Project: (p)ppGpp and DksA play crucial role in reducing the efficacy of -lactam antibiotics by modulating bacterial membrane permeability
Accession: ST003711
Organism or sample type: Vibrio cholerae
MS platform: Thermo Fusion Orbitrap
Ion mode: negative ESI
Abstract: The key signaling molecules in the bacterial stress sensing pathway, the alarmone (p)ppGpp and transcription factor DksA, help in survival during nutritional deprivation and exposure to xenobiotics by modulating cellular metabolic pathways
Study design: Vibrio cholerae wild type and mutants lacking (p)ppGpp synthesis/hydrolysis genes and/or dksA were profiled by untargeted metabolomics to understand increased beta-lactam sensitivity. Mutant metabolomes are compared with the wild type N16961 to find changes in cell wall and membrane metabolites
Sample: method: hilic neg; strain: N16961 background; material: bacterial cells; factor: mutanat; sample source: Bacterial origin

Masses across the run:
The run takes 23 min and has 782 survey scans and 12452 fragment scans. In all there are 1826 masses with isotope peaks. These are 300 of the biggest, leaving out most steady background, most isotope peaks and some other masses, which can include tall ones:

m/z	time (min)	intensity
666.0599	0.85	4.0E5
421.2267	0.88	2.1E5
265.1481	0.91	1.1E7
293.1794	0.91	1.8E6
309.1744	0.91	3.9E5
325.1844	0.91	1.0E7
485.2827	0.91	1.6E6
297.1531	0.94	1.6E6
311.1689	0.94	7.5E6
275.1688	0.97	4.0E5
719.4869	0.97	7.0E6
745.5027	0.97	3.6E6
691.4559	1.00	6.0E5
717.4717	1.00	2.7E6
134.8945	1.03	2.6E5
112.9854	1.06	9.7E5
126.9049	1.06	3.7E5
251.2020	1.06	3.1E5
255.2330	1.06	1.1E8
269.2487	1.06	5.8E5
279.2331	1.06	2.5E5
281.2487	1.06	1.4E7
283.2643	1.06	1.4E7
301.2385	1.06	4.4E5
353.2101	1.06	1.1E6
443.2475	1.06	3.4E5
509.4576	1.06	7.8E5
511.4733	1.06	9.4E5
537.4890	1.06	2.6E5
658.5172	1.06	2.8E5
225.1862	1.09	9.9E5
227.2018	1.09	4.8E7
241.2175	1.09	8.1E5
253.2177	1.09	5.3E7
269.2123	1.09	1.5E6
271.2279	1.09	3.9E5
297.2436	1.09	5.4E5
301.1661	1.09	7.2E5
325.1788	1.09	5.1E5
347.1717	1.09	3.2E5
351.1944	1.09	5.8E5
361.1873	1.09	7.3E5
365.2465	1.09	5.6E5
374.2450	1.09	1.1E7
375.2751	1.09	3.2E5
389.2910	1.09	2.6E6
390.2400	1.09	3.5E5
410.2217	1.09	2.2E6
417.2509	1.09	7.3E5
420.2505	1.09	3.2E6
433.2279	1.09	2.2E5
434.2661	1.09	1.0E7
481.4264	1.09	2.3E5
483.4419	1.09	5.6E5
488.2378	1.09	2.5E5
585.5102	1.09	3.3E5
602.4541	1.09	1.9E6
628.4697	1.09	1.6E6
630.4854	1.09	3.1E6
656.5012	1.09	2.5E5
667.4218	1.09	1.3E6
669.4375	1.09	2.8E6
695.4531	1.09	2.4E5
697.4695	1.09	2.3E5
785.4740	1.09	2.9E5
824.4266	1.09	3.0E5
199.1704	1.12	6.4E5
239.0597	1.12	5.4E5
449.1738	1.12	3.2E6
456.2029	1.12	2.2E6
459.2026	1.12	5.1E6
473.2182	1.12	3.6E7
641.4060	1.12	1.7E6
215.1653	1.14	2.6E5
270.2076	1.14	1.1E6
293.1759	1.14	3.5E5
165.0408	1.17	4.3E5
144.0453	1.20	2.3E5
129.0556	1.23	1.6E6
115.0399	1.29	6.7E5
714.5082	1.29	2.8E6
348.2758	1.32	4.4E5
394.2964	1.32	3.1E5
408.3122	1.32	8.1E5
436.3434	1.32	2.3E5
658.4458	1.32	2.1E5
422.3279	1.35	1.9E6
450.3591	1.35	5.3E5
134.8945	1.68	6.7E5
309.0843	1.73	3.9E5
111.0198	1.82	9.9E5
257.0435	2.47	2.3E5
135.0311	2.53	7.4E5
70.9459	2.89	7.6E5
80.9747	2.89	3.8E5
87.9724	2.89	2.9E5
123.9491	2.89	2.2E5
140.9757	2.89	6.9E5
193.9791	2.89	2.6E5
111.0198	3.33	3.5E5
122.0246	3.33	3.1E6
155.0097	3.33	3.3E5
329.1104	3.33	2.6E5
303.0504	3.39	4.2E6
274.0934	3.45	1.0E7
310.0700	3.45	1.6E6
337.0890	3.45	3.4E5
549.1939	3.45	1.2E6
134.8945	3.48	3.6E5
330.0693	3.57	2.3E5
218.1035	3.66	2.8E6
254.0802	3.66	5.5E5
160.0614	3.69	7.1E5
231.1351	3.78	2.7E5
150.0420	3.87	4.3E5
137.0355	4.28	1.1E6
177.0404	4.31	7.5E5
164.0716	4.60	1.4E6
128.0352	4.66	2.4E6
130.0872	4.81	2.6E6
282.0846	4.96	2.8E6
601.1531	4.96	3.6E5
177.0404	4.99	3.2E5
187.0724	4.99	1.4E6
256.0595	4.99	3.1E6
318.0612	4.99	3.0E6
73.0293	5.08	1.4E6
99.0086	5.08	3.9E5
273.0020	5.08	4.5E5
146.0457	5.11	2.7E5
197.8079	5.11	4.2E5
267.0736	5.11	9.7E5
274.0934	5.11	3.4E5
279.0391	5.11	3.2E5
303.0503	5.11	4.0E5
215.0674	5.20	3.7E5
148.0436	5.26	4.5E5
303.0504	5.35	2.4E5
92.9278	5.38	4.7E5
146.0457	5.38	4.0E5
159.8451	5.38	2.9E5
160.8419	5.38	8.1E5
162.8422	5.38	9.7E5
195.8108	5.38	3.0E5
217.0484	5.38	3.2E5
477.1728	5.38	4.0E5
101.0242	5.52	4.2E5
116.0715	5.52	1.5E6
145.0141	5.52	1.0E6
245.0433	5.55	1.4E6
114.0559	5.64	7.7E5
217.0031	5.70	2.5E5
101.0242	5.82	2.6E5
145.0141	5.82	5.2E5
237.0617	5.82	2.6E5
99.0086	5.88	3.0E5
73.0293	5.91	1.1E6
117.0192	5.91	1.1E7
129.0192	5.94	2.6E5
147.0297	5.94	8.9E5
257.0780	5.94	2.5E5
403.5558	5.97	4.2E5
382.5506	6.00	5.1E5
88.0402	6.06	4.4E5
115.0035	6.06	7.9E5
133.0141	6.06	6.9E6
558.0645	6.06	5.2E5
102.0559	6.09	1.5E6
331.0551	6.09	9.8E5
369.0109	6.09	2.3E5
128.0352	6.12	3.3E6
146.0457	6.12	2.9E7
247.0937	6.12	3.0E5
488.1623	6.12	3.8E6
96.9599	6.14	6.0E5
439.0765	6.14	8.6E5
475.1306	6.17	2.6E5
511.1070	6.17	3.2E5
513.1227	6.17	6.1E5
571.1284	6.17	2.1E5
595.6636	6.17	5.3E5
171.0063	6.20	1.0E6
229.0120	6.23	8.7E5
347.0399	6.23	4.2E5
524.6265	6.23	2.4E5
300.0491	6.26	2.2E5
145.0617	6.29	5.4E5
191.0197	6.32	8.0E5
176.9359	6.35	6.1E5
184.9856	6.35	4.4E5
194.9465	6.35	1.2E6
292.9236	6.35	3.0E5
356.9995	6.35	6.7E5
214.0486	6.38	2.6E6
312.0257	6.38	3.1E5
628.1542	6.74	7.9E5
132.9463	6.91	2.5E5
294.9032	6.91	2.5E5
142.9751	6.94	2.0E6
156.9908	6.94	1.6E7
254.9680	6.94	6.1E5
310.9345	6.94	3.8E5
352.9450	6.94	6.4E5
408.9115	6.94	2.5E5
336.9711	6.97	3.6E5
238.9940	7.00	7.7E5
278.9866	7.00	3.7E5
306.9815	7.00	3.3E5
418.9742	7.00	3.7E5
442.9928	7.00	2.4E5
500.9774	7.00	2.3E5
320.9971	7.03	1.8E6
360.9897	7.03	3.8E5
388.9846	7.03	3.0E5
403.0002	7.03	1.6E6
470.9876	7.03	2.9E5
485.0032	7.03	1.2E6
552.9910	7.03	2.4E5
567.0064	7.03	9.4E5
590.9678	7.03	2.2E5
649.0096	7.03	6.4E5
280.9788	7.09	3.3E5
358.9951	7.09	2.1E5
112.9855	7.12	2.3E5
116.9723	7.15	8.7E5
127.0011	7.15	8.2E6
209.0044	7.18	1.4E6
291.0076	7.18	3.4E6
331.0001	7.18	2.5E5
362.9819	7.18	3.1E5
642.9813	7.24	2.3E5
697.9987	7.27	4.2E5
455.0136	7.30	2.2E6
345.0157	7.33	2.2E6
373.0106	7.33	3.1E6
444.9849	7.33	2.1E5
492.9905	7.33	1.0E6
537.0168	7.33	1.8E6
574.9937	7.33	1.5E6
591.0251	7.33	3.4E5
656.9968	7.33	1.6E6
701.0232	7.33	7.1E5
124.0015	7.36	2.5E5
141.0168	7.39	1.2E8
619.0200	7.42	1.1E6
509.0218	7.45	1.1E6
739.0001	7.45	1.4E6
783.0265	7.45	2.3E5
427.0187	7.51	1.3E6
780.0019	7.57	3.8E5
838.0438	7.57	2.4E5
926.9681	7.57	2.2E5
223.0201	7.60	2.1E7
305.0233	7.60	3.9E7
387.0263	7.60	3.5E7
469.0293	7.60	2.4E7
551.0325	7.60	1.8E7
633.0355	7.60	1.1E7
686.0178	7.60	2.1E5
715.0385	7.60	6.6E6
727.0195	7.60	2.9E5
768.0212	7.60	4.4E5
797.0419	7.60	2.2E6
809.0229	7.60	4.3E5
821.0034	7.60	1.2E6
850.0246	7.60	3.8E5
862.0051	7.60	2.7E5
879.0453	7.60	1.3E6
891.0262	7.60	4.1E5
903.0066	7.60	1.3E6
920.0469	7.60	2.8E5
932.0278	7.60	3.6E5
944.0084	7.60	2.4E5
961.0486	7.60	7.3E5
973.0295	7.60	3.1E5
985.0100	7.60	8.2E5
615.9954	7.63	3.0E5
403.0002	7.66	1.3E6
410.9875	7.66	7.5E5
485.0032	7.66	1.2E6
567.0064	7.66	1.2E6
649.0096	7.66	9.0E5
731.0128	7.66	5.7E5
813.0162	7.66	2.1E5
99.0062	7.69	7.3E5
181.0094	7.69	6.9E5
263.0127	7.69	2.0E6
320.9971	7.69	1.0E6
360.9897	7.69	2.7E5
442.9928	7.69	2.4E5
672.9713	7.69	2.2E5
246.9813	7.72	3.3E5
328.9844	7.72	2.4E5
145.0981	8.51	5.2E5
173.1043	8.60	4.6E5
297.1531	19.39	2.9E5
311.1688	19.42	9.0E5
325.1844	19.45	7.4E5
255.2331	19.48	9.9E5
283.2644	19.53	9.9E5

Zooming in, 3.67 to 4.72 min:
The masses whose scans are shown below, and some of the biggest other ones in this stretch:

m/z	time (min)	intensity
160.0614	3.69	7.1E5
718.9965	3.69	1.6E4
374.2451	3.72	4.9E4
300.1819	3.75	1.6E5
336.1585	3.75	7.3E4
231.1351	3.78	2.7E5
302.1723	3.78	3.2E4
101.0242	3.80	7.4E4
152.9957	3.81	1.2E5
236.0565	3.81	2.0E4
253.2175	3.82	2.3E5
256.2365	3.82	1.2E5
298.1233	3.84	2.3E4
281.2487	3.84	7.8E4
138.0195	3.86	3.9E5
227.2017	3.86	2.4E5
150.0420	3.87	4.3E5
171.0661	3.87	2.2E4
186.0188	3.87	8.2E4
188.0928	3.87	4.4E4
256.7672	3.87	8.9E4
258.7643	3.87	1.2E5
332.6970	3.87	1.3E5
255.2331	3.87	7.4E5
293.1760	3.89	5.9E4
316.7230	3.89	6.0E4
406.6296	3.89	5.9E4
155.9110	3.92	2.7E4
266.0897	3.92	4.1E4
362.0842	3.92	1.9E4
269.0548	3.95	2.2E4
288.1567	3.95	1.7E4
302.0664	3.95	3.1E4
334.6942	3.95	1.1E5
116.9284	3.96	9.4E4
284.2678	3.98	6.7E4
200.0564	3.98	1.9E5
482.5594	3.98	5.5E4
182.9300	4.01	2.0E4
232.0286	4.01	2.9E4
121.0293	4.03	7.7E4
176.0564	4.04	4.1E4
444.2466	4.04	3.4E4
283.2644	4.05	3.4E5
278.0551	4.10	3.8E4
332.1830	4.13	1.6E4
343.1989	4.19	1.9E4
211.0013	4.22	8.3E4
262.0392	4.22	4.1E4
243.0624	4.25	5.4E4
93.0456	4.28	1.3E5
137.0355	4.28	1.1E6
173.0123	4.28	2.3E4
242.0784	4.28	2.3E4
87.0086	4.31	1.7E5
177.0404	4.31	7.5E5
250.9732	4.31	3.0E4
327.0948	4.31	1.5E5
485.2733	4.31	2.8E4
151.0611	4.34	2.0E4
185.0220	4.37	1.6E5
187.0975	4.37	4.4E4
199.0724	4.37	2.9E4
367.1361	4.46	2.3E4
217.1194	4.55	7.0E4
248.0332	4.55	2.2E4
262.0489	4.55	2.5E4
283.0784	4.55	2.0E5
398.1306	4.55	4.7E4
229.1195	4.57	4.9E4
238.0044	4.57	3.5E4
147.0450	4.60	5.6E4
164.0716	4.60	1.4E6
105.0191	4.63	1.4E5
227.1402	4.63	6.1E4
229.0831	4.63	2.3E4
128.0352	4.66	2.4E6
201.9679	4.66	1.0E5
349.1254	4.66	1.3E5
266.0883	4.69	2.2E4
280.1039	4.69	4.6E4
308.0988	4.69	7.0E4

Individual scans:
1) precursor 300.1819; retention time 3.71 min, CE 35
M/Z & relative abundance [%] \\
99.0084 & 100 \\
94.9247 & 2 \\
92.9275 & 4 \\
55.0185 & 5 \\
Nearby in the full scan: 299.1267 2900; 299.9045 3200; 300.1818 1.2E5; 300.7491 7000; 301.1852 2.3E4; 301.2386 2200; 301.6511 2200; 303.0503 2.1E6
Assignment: Ion C15H26NO5-, likely [M-H]- of C15H27NO5; structure open. (p = 0.97).
Annotated peaks: 99.0084: C4H3O3-; 55.0185: C3H3O-

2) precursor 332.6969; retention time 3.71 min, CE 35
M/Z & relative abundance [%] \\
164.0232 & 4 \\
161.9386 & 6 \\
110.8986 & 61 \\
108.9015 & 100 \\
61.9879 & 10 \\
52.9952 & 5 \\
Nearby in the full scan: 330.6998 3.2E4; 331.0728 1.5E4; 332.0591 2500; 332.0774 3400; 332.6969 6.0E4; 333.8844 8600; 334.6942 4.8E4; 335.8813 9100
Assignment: Likely inorganic or metal-containing ion. A better scan would help confirm this. (p = 0.78)

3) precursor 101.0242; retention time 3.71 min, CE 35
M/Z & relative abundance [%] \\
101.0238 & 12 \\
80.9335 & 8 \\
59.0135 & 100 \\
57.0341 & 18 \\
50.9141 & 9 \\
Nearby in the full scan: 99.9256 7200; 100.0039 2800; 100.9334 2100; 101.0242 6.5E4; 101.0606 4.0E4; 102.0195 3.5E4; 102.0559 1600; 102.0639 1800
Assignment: Ion formula probably C4H5O3-. (p = 0.81).
Annotated peaks: 101.0238: precursor; 59.0135: C2H3O2- (C2H2O lost); 57.0341: C3H5O- (CO2 lost)

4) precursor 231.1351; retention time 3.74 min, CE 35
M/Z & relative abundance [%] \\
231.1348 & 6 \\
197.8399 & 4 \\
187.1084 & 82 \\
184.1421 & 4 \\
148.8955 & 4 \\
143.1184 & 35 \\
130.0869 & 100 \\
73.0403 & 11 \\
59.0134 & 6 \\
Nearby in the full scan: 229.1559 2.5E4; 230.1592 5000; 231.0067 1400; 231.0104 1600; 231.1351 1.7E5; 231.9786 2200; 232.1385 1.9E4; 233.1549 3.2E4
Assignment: Composition C10H19N2O4-; not identified further. (p = 1.00). Class: Carboxylic acids and derivatives.
Annotated peaks: 231.1348: precursor; 187.1084: C8H15N2O3- (C2H4O lost); 143.1184: C7H15N2O- (C3H4O3 lost); 130.0869: C6H12NO2-; 73.0403: C2H5N2O-; 59.0134: C2H3O2-

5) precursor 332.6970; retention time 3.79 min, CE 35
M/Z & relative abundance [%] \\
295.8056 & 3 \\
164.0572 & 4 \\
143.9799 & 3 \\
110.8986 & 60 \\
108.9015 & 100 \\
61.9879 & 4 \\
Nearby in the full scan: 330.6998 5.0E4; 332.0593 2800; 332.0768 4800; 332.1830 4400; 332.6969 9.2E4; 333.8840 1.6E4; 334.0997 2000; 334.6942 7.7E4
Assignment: Likely inorganic or metal-containing ion. A better scan would help confirm this. (p = 0.78)

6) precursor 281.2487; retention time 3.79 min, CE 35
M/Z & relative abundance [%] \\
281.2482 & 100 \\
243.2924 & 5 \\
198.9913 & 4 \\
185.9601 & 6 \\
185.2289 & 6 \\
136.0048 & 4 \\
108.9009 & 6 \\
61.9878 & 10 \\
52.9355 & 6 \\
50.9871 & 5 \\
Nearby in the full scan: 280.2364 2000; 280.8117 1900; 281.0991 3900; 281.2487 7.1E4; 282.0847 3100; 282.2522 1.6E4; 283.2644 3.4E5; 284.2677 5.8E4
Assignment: Ion formula probably C18H33O2-.

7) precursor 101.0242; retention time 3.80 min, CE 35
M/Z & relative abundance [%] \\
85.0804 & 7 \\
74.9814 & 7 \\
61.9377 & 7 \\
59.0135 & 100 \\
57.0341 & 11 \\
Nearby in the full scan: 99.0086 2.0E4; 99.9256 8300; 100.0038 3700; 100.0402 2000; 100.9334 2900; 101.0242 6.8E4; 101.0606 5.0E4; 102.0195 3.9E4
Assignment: Ion formula probably C4H5O3-. (p = 0.85).
Annotated peaks: 59.0135: C2H3O2- (C2H2O lost); 57.0341: C3H5O- (CO2 lost)

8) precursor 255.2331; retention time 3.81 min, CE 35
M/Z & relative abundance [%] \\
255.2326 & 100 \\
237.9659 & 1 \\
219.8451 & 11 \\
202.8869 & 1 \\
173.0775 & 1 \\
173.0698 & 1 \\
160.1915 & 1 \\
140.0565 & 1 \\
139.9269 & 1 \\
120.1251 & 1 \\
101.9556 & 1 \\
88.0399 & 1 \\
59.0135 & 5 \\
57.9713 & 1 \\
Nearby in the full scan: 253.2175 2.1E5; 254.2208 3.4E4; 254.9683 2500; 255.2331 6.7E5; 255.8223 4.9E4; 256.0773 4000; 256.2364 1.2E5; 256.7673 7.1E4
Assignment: Ion C16H31O2-, likely [M-H]- of C16H32O2; structure open.

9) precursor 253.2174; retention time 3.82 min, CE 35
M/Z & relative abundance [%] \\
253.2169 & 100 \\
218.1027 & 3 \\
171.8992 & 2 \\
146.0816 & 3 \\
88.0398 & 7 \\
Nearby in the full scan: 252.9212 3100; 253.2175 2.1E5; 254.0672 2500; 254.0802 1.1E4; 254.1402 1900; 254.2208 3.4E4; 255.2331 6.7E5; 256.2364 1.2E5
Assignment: Ion formula probably C16H29O2-. A better scan would help confirm this.

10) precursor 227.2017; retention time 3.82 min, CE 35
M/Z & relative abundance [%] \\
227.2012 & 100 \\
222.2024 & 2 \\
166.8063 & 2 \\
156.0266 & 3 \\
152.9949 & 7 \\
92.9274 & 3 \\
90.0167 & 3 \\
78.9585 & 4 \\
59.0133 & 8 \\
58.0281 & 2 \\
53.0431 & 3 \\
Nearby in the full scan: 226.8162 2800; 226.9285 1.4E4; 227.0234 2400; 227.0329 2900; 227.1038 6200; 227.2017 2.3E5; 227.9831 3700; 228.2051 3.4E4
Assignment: Composition C14H27O2-; not identified further.

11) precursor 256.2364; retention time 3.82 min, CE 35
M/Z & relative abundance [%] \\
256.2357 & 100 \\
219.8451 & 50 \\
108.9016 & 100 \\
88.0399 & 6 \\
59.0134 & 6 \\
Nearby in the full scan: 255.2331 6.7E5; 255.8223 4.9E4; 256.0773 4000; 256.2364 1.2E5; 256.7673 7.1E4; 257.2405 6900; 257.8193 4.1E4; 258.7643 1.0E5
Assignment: Likely inorganic or metal-containing ion. A better scan would help confirm this. (p = 0.78)

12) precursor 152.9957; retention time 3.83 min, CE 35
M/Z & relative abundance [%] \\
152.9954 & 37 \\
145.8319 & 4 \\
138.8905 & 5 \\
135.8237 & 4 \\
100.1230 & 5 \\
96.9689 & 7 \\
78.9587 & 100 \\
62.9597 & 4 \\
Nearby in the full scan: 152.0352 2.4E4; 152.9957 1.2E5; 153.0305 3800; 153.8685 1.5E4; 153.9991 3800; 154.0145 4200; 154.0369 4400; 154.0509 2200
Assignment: Composition C3H6O5P-; not identified further. (p = 0.98).
Annotated peaks: 152.9954: precursor; 96.9689: H2O4P- (C3H4O lost); 78.9587: O3P- (C3H6O2 lost)

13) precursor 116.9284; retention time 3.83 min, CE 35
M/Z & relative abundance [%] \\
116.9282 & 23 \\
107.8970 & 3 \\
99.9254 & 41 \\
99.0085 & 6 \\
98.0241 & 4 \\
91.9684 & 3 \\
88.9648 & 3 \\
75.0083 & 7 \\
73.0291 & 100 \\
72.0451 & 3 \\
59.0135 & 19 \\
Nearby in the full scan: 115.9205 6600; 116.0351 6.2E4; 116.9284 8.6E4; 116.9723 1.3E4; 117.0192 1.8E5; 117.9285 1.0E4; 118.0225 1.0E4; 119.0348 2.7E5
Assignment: No confident formula. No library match. The spectrum may be mixed.

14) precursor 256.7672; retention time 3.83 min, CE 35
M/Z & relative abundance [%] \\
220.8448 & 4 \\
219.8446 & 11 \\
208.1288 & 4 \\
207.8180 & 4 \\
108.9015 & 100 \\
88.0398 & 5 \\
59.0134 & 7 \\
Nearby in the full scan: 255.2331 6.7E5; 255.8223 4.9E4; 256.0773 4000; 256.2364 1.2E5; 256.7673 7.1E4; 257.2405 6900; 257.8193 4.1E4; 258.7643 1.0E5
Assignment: Likely inorganic or metal-containing ion. (p = 0.80) The spectrum may be mixed.

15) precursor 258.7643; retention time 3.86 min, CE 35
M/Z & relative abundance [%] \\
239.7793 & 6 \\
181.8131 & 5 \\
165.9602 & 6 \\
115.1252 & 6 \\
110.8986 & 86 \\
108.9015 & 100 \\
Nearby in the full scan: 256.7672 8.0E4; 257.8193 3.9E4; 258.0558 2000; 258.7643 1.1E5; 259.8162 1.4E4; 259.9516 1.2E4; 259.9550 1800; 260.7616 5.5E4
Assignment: Likely inorganic or metal-containing ion. (p = 0.65)

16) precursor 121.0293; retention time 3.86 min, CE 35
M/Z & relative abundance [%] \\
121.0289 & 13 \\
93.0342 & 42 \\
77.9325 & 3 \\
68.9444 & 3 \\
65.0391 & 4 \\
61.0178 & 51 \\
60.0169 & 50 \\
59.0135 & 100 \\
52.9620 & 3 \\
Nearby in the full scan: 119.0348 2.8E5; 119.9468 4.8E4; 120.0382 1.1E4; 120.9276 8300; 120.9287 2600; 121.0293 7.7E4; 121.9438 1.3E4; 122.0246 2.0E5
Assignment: Ion C7H5O2-, likely [M-H]- of C7H6O2; structure open.

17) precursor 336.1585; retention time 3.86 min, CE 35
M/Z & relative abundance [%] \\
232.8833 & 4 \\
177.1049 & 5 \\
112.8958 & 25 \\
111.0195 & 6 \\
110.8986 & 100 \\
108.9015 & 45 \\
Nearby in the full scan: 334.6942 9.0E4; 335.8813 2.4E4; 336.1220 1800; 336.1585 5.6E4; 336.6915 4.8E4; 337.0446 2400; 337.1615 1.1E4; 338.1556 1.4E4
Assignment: Elutes with scan 1, and together they fit one molecule, C15H27NO5, as [M-H]- there and [M+Cl]- here. So this ion is probably C15H27ClNO5-.

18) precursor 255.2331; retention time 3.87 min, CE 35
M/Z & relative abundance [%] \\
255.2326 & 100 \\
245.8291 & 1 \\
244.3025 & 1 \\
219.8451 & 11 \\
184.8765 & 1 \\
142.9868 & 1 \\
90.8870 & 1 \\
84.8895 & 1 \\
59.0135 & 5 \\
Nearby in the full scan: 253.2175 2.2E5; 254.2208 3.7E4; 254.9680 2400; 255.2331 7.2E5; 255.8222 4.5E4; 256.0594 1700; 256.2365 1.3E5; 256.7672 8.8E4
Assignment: Ion C16H31O2-, likely [M-H]- of C16H32O2; structure open.

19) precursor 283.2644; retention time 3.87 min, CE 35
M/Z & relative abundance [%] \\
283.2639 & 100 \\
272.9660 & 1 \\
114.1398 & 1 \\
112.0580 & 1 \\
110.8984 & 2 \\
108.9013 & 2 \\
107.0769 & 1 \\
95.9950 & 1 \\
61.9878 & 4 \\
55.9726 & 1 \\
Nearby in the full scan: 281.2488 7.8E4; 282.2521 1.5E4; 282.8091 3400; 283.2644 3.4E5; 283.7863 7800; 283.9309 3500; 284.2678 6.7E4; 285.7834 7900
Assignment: Ion formula probably C18H35O2-.

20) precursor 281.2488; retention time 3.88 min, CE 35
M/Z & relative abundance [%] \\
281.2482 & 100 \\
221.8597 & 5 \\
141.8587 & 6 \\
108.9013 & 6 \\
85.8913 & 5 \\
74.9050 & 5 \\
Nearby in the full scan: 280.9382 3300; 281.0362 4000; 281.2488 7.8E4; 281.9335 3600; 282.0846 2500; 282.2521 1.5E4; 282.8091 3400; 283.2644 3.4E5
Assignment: Ion formula probably C18H33O2-.

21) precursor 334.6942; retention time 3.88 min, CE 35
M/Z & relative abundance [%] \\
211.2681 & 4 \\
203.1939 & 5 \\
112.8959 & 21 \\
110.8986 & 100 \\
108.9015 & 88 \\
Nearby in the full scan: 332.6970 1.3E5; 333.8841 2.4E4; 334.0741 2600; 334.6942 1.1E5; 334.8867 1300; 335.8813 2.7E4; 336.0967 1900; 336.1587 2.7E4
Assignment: Likely inorganic or metal-containing ion. (p = 0.80)

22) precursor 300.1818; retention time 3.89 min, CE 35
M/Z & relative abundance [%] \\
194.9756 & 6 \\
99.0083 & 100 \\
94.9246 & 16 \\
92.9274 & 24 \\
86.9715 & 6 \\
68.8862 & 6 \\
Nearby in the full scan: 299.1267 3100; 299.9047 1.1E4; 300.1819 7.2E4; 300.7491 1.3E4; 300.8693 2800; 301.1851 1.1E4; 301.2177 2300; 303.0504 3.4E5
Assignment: Ion formula probably C15H26NO5-. A better scan would help confirm this. (p = 0.82).
Annotated peaks: 99.0083: C4H3O3-

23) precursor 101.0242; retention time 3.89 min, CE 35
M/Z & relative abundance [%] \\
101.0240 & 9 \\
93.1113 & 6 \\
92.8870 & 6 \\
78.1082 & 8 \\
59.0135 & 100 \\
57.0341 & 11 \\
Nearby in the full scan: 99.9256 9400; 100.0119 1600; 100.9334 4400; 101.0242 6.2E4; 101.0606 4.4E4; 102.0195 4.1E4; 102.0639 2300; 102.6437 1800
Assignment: Ion formula probably C4H5O3-. (p = 0.68).
Annotated peaks: 101.0240: precursor; 59.0135: C2H3O2- (C2H2O lost); 57.0341: C3H5O- (CO2 lost)

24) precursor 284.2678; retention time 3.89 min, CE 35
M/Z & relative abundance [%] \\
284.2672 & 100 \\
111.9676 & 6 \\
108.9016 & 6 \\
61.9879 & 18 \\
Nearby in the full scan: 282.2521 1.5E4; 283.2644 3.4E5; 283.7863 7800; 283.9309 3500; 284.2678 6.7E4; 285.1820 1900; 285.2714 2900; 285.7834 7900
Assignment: Ion formula probably C18H35O2-. What was isolated is the M+1 isotope of that ion.

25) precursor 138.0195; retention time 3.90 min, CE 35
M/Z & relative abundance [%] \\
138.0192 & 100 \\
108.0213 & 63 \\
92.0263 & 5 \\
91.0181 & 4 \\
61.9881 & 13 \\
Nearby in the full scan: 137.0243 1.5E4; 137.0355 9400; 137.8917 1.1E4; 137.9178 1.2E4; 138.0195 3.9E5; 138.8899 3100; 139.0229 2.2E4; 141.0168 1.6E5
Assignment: Composition C6H4NO3-; not identified further.

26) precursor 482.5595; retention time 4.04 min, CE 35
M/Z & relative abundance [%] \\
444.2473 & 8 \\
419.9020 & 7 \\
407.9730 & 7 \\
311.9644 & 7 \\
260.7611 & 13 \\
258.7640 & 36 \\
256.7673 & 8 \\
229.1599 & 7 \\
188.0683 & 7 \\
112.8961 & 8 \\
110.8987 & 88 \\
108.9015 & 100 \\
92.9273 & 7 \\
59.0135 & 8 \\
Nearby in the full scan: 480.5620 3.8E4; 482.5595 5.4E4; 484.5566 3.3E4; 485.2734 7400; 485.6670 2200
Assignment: Likely inorganic or metal-containing ion. (p = 0.80)

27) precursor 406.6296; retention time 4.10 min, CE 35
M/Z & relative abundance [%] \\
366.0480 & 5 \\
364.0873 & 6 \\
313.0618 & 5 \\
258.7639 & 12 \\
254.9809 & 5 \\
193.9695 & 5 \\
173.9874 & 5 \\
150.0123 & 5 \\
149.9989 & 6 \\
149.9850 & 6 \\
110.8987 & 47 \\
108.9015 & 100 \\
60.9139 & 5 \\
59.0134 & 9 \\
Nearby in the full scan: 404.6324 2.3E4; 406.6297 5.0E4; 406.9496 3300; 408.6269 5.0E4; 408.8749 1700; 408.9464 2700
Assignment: Likely inorganic or metal-containing ion. (p = 0.80)

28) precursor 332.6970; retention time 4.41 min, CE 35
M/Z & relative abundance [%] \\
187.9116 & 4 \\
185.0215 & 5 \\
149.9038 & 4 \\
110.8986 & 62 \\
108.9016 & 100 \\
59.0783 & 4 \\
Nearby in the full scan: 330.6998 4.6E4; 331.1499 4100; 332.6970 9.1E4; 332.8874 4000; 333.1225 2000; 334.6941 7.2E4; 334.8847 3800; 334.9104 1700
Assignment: Likely inorganic or metal-containing ion. (p = 0.65)

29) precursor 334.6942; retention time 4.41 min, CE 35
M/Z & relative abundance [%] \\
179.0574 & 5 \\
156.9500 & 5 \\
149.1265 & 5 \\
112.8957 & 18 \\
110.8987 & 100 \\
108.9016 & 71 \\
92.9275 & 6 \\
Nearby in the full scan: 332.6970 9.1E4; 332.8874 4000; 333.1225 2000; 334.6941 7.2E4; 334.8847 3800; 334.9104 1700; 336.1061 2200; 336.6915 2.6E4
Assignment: Likely inorganic or metal-containing ion. (p = 0.80)

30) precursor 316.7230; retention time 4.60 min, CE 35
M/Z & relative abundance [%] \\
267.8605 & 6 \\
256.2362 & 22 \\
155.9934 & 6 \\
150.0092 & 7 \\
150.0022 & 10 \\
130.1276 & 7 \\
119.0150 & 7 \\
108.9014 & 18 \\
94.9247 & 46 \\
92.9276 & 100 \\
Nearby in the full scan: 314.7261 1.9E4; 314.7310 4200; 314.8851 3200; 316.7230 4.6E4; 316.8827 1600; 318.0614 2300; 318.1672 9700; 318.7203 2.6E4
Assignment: Likely inorganic or metal-containing ion. (p = 0.80)

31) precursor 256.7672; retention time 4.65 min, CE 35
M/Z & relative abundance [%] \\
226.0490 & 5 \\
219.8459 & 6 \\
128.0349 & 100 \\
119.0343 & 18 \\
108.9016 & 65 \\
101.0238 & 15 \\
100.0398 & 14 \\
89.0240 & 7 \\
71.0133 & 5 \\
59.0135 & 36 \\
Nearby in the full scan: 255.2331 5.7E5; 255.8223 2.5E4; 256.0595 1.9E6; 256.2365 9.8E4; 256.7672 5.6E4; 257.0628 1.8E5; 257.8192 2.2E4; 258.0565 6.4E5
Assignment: Likely inorganic or metal-containing ion. A better scan would help confirm this. (p = 0.78) The spectrum may be mixed.

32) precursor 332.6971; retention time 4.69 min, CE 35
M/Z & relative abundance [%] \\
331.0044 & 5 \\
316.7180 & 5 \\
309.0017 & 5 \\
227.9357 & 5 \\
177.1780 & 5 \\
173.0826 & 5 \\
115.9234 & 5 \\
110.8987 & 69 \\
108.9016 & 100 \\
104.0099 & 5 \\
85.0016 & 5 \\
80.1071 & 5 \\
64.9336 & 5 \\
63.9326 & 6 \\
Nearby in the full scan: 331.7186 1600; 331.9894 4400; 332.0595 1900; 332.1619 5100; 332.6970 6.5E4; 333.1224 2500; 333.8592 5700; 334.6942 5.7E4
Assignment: Likely inorganic or metal-containing ion. A better scan would help confirm this. (p = 0.78)

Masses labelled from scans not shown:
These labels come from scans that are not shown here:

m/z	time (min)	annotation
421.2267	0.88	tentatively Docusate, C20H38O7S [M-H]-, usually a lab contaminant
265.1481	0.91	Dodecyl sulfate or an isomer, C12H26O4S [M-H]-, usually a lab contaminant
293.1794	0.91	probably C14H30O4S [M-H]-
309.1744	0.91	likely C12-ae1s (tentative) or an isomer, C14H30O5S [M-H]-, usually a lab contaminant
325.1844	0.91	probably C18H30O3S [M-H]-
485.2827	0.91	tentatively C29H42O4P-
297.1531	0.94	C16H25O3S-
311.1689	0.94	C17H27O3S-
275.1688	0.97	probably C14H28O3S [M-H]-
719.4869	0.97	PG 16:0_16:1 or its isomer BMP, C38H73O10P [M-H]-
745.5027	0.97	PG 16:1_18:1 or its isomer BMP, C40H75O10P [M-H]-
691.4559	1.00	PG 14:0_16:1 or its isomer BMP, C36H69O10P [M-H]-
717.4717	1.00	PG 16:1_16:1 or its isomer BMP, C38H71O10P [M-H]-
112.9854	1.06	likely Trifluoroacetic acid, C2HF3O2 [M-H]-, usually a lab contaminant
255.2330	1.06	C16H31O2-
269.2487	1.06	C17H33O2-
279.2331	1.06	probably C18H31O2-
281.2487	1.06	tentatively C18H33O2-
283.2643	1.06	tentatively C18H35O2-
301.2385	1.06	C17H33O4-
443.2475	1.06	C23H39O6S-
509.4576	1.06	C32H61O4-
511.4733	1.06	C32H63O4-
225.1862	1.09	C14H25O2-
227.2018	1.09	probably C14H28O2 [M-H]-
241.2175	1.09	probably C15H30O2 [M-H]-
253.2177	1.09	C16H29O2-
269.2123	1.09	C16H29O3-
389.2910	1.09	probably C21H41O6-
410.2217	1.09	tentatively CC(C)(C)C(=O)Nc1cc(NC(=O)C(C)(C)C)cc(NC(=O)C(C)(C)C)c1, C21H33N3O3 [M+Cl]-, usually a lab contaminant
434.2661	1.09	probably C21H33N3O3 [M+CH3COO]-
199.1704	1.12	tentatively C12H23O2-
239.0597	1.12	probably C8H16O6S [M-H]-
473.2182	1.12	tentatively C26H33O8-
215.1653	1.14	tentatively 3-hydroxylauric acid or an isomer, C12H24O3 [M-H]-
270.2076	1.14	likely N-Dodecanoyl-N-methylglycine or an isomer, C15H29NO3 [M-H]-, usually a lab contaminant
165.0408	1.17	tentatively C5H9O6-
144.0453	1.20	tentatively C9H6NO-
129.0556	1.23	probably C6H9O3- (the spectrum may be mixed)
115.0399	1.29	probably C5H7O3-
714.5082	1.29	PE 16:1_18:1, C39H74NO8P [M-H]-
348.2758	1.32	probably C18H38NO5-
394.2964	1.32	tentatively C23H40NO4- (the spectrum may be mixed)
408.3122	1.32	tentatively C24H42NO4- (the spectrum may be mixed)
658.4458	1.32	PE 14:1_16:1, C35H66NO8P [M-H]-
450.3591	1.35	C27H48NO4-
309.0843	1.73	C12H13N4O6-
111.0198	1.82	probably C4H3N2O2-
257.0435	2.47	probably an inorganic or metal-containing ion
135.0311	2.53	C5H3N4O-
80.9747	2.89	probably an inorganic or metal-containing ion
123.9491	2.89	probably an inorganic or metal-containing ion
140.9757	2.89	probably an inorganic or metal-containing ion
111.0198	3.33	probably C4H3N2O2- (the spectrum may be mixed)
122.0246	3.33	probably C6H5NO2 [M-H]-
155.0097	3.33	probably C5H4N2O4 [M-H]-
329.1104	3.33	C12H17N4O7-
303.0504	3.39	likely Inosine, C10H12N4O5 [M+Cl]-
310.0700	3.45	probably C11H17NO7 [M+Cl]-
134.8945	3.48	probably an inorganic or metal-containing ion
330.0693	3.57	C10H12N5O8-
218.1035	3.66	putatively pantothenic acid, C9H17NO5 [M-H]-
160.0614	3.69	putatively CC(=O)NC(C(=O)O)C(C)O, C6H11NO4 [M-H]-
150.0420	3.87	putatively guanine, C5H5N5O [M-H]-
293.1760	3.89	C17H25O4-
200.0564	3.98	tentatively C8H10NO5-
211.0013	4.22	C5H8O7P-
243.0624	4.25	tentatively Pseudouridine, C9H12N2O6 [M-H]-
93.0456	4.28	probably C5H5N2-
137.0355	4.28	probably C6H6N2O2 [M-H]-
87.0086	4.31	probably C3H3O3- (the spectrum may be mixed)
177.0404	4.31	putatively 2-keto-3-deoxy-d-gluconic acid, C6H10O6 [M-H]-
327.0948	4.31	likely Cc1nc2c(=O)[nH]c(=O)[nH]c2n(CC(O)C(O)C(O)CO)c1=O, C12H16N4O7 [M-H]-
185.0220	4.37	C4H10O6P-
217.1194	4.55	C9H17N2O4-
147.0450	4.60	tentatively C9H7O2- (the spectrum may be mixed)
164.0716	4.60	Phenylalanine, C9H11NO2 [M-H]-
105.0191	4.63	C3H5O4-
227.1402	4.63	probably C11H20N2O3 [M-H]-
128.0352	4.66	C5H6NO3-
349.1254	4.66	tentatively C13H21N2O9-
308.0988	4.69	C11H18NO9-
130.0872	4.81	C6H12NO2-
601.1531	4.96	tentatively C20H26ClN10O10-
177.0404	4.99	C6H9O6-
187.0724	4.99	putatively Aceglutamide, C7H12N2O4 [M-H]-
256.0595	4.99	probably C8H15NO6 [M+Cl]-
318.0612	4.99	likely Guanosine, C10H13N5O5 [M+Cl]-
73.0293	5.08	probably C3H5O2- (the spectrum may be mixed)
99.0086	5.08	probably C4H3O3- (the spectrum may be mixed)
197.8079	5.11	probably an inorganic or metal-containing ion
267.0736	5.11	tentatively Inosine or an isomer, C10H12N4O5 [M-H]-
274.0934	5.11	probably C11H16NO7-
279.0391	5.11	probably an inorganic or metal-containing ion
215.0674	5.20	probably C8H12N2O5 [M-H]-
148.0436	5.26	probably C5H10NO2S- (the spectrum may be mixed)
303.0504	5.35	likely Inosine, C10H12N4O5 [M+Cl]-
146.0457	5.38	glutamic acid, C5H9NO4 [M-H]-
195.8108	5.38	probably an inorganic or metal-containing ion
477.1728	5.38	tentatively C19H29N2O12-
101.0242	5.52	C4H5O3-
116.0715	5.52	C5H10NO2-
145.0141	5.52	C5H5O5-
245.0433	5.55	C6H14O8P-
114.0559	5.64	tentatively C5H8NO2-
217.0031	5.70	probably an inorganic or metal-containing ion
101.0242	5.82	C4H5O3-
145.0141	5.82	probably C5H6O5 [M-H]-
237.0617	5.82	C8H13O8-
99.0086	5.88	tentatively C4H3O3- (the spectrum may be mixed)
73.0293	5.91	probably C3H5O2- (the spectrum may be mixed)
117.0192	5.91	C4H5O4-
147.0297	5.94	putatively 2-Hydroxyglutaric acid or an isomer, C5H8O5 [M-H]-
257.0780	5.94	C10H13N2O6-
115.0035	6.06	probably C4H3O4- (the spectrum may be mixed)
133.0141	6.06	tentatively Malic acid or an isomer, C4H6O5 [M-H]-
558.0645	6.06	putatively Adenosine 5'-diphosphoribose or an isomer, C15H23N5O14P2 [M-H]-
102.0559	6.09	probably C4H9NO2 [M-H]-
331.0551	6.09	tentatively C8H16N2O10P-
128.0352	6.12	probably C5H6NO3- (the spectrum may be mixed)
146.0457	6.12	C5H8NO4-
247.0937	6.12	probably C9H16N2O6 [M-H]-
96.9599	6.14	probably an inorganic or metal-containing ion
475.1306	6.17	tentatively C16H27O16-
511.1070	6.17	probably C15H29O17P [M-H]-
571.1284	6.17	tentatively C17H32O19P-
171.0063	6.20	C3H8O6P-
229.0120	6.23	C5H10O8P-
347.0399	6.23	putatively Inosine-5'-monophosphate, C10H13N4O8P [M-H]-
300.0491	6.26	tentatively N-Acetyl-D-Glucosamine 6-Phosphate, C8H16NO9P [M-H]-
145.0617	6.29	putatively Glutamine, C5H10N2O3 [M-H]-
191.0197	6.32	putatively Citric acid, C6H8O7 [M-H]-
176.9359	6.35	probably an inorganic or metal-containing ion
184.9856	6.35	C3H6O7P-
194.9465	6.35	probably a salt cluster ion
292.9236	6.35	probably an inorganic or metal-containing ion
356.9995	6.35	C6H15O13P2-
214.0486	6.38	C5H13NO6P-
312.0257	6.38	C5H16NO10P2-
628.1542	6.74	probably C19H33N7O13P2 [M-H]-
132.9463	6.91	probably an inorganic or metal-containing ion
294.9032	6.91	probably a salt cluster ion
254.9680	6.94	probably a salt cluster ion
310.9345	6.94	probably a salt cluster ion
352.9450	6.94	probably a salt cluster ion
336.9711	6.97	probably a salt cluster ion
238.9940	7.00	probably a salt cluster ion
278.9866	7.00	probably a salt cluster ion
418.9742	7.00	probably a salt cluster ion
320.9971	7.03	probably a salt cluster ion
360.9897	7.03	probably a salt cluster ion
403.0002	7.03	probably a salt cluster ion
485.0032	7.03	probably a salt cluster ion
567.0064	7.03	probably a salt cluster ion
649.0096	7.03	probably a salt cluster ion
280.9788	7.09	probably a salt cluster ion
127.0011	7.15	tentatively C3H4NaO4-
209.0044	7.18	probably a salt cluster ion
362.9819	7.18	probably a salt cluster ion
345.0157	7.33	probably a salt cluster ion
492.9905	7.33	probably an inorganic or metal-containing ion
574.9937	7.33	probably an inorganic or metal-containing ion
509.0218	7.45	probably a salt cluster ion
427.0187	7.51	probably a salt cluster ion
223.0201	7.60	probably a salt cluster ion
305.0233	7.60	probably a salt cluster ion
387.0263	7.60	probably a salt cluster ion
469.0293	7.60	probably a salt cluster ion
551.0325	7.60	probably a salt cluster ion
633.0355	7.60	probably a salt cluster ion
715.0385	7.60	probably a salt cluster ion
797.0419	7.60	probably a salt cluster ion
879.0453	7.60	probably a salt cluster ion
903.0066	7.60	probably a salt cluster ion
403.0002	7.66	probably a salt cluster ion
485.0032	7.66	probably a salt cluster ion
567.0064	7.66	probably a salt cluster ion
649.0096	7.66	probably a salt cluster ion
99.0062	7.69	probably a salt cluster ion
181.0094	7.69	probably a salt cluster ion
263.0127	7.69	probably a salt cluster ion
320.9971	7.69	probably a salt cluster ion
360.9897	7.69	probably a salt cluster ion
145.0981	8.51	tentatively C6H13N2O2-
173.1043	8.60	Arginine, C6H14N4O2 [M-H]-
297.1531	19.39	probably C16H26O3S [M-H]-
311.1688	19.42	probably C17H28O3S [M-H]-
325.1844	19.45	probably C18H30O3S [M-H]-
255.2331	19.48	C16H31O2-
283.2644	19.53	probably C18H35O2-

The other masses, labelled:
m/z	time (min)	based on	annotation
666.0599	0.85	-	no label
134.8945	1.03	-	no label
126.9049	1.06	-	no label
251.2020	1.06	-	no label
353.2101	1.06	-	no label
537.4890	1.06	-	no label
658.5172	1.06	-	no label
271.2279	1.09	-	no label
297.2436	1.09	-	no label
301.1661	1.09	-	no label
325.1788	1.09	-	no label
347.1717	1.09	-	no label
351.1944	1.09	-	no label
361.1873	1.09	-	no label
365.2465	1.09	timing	probably [M+Cl]- of the molecule that gives 389.2910 (C19H38O4)
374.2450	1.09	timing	probably [M-H]- of the molecule that gives 410.2217 (C21H33N3O3), usually a lab contaminant
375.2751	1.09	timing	probably [M+HCOO]- of the molecule that gives 389.2910 (C19H38O4)
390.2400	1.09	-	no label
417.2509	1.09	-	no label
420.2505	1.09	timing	probably [M+HCOO]- of the molecule that gives 410.2217 (C21H33N3O3), usually a lab contaminant
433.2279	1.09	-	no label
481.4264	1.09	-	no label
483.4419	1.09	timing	probably [2M-H]- of the molecule that gives 241.2175 (C15H30O2)
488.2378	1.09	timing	probably [M+CF3COO]- of the molecule that gives 410.2217 (C21H33N3O3), usually a lab contaminant
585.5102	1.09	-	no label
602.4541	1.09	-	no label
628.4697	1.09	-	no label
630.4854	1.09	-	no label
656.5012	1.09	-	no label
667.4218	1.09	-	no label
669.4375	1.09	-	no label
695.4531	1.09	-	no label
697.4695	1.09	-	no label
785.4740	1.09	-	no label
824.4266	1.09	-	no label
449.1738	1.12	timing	probably [M+Cl]- of the molecule that gives 473.2182 (tentatively C24H30O6)
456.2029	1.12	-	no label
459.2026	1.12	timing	probably [M+HCOO]- of the molecule that gives 473.2182 (tentatively C24H30O6)
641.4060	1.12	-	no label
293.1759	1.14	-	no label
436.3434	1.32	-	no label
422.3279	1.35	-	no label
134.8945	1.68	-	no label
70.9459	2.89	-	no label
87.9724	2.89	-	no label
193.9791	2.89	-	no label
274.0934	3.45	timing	probably [M-H]- of the molecule that gives 310.0700 (C11H17NO7)
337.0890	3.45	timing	probably [M+NO3]- of the molecule that gives 310.0700 (C11H17NO7)
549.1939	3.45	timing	probably [2M-H]- of the molecule that gives 310.0700 (C11H17NO7)
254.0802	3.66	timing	probably [M+Cl]- of the molecule that gives 218.1035 (putatively pantothenic acid)
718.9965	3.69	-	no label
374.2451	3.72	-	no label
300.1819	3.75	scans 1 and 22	probably C15H27NO5 [M-H]-
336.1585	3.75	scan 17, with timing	probably [M+Cl]- of the molecule that gives 300.1819 (C15H27NO5)
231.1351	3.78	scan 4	C10H19N2O4-
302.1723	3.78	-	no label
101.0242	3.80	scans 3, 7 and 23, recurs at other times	tentatively C4H5O3- (perhaps background, or a peak's tail)
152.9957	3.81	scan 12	C3H6O5P-
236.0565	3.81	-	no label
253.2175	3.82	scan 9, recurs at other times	tentatively C16H29O2- (perhaps background, or a peak's tail)
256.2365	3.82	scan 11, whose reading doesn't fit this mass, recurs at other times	no label (perhaps background, or a peak's tail)
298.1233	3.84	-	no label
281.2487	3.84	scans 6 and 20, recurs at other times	tentatively C18H33O2- (perhaps background, or a peak's tail)
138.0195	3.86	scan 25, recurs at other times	probably C6H4NO3- (perhaps background, or a peak's tail)
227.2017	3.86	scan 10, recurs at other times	probably C14H27O2- (perhaps background, or a peak's tail)
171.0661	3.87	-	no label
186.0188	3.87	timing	probably [M+Cl]- of the molecule that gives 150.0420 (putatively guanine)
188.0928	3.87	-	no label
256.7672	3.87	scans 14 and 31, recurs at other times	probably an inorganic or metal-containing ion (perhaps background, or a peak's tail)
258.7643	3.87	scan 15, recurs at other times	probably an inorganic or metal-containing ion (perhaps background, or a peak's tail)
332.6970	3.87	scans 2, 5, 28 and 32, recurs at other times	probably an inorganic or metal-containing ion (perhaps background, or a peak's tail)
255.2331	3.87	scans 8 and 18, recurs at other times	probably C16H32O2 [M-H]- (perhaps background, or a peak's tail)
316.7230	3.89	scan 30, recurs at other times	probably an inorganic or metal-containing ion (perhaps background, or a peak's tail)
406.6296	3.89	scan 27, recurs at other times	probably an inorganic or metal-containing ion (perhaps background, or a peak's tail)
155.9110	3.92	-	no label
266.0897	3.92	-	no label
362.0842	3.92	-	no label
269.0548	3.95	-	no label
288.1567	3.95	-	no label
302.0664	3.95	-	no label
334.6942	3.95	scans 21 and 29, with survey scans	probably an isotope peak of 332.6970
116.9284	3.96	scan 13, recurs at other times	no label (perhaps background, or a peak's tail)
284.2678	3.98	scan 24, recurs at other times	perhaps an isotope peak of C18H35O2- (perhaps background, or a peak's tail)
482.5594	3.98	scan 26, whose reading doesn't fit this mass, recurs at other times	no label (perhaps background, or a peak's tail)
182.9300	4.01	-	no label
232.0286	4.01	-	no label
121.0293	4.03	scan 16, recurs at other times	probably C7H6O2 [M-H]- (perhaps background, or a peak's tail)
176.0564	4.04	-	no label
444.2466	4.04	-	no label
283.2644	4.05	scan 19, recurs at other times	tentatively C18H35O2- (perhaps background, or a peak's tail)
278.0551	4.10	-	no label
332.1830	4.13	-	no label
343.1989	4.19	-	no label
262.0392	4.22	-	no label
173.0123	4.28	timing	probably [M+Cl]- of the molecule that gives 137.0355 (C6H6N2O2)
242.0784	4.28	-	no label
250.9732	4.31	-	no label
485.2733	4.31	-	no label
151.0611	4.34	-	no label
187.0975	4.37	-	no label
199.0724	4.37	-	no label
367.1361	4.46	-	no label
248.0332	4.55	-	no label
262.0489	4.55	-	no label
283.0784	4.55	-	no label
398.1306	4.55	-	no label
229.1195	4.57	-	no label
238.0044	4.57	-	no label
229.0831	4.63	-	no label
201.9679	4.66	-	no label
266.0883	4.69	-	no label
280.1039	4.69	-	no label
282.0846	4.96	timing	probably [M-H]- of the molecule that gives 318.0612 (likely Guanosine)
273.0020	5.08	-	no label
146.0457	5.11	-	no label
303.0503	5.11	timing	probably [M+Cl]- of the molecule that gives 267.0736 (tentatively Inosine or an isomer)
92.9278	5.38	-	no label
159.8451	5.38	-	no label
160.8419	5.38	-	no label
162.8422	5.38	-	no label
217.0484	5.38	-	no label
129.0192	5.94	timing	probably [M-H-H2O]- of the molecule that gives 147.0297 (putatively 2-Hydroxyglutaric acid or an isomer)
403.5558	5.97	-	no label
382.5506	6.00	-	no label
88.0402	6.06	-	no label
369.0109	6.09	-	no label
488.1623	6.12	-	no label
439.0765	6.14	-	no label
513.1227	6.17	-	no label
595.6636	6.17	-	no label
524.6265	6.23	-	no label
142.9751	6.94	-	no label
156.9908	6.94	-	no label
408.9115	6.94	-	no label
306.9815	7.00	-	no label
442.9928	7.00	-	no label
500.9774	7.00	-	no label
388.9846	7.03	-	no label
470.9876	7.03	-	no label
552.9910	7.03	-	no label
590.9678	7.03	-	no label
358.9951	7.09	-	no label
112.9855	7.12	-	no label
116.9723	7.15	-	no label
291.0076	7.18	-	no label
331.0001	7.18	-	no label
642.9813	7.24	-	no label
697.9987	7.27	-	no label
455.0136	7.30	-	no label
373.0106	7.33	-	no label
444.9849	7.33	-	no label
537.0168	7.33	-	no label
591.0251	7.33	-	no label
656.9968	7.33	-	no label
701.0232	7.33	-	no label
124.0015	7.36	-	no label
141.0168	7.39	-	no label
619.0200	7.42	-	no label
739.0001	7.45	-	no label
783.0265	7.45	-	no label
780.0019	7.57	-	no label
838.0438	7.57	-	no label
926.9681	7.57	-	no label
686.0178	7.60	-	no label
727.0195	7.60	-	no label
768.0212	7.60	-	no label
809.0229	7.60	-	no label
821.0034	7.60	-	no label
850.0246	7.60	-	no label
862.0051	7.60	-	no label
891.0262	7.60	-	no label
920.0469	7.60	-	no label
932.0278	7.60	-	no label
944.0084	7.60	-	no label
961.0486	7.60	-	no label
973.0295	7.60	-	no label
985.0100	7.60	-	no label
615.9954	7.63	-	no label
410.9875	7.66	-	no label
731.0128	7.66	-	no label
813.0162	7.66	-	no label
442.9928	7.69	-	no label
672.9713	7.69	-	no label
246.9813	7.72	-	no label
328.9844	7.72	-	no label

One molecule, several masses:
- At 1.09 min, 4 masses probably come from one molecule, tentatively CC(C)(C)C(=O)Nc1cc(NC(=O)C(C)(C)C)cc(NC(=O)C(C)(C)C)c1 (C21H33N3O3), usually a lab contaminant: 410.2217 [M+Cl]-, 374.2450 [M-H]-, 420.2505 [M+HCOO]- and 488.2378 [M+CF3COO]-.
- At 1.09 min, 2 masses probably come from one molecule, C15H30O2: 241.2175 [M-H]- and 483.4419 [2M-H]-.
- At 1.09 min, 3 masses probably come from one molecule, C19H38O4: 389.2910 [M+CH3COO]-, 375.2751 [M+HCOO]- and 365.2465 [M+Cl]-.
- At 1.12 min, 3 masses probably come from one molecule, C24H30O6: 473.2182 [M+CH3COO]-, 459.2026 [M+HCOO]- and 449.1738 [M+Cl]-.
- At 3.45 min, 4 masses probably come from one molecule, C11H17NO7: 310.0700 [M+Cl]-, 274.0934 [M-H]-, 337.0890 [M+NO3]- and 549.1939 [2M-H]-.
- At 3.66 min, 2 masses probably come from one molecule, putatively pantothenic acid (C9H17NO5): 218.1035 [M-H]- and 254.0802 [M+Cl]-.
- At 3.75 min, 2 masses probably come from one molecule, C15H27NO5: 300.1819 [M-H]- and 336.1585 [M+Cl]-.
- At 3.87 min, 2 masses probably come from one molecule, putatively guanine (C5H5N5O): 150.0420 [M-H]- and 186.0188 [M+Cl]-.
- At 4.28 min, 2 masses probably come from one molecule, C6H6N2O2: 137.0355 [M-H]- and 173.0123 [M+Cl]-.
- At 4.99 min, 2 masses probably come from one molecule, likely Guanosine (C10H13N5O5): 318.0612 [M+Cl]- and 282.0846 [M-H]-.
- At 5.11 min, 2 masses probably come from one molecule, tentatively Inosine or an isomer (C10H12N4O5): 267.0736 [M-H]- and 303.0503 [M+Cl]-.
- At 5.94 min, 2 masses probably come from one molecule, putatively 2-Hydroxyglutaric acid or an isomer (C5H8O5): 147.0297 [M-H]- and 129.0192 [M-H-H2O]-.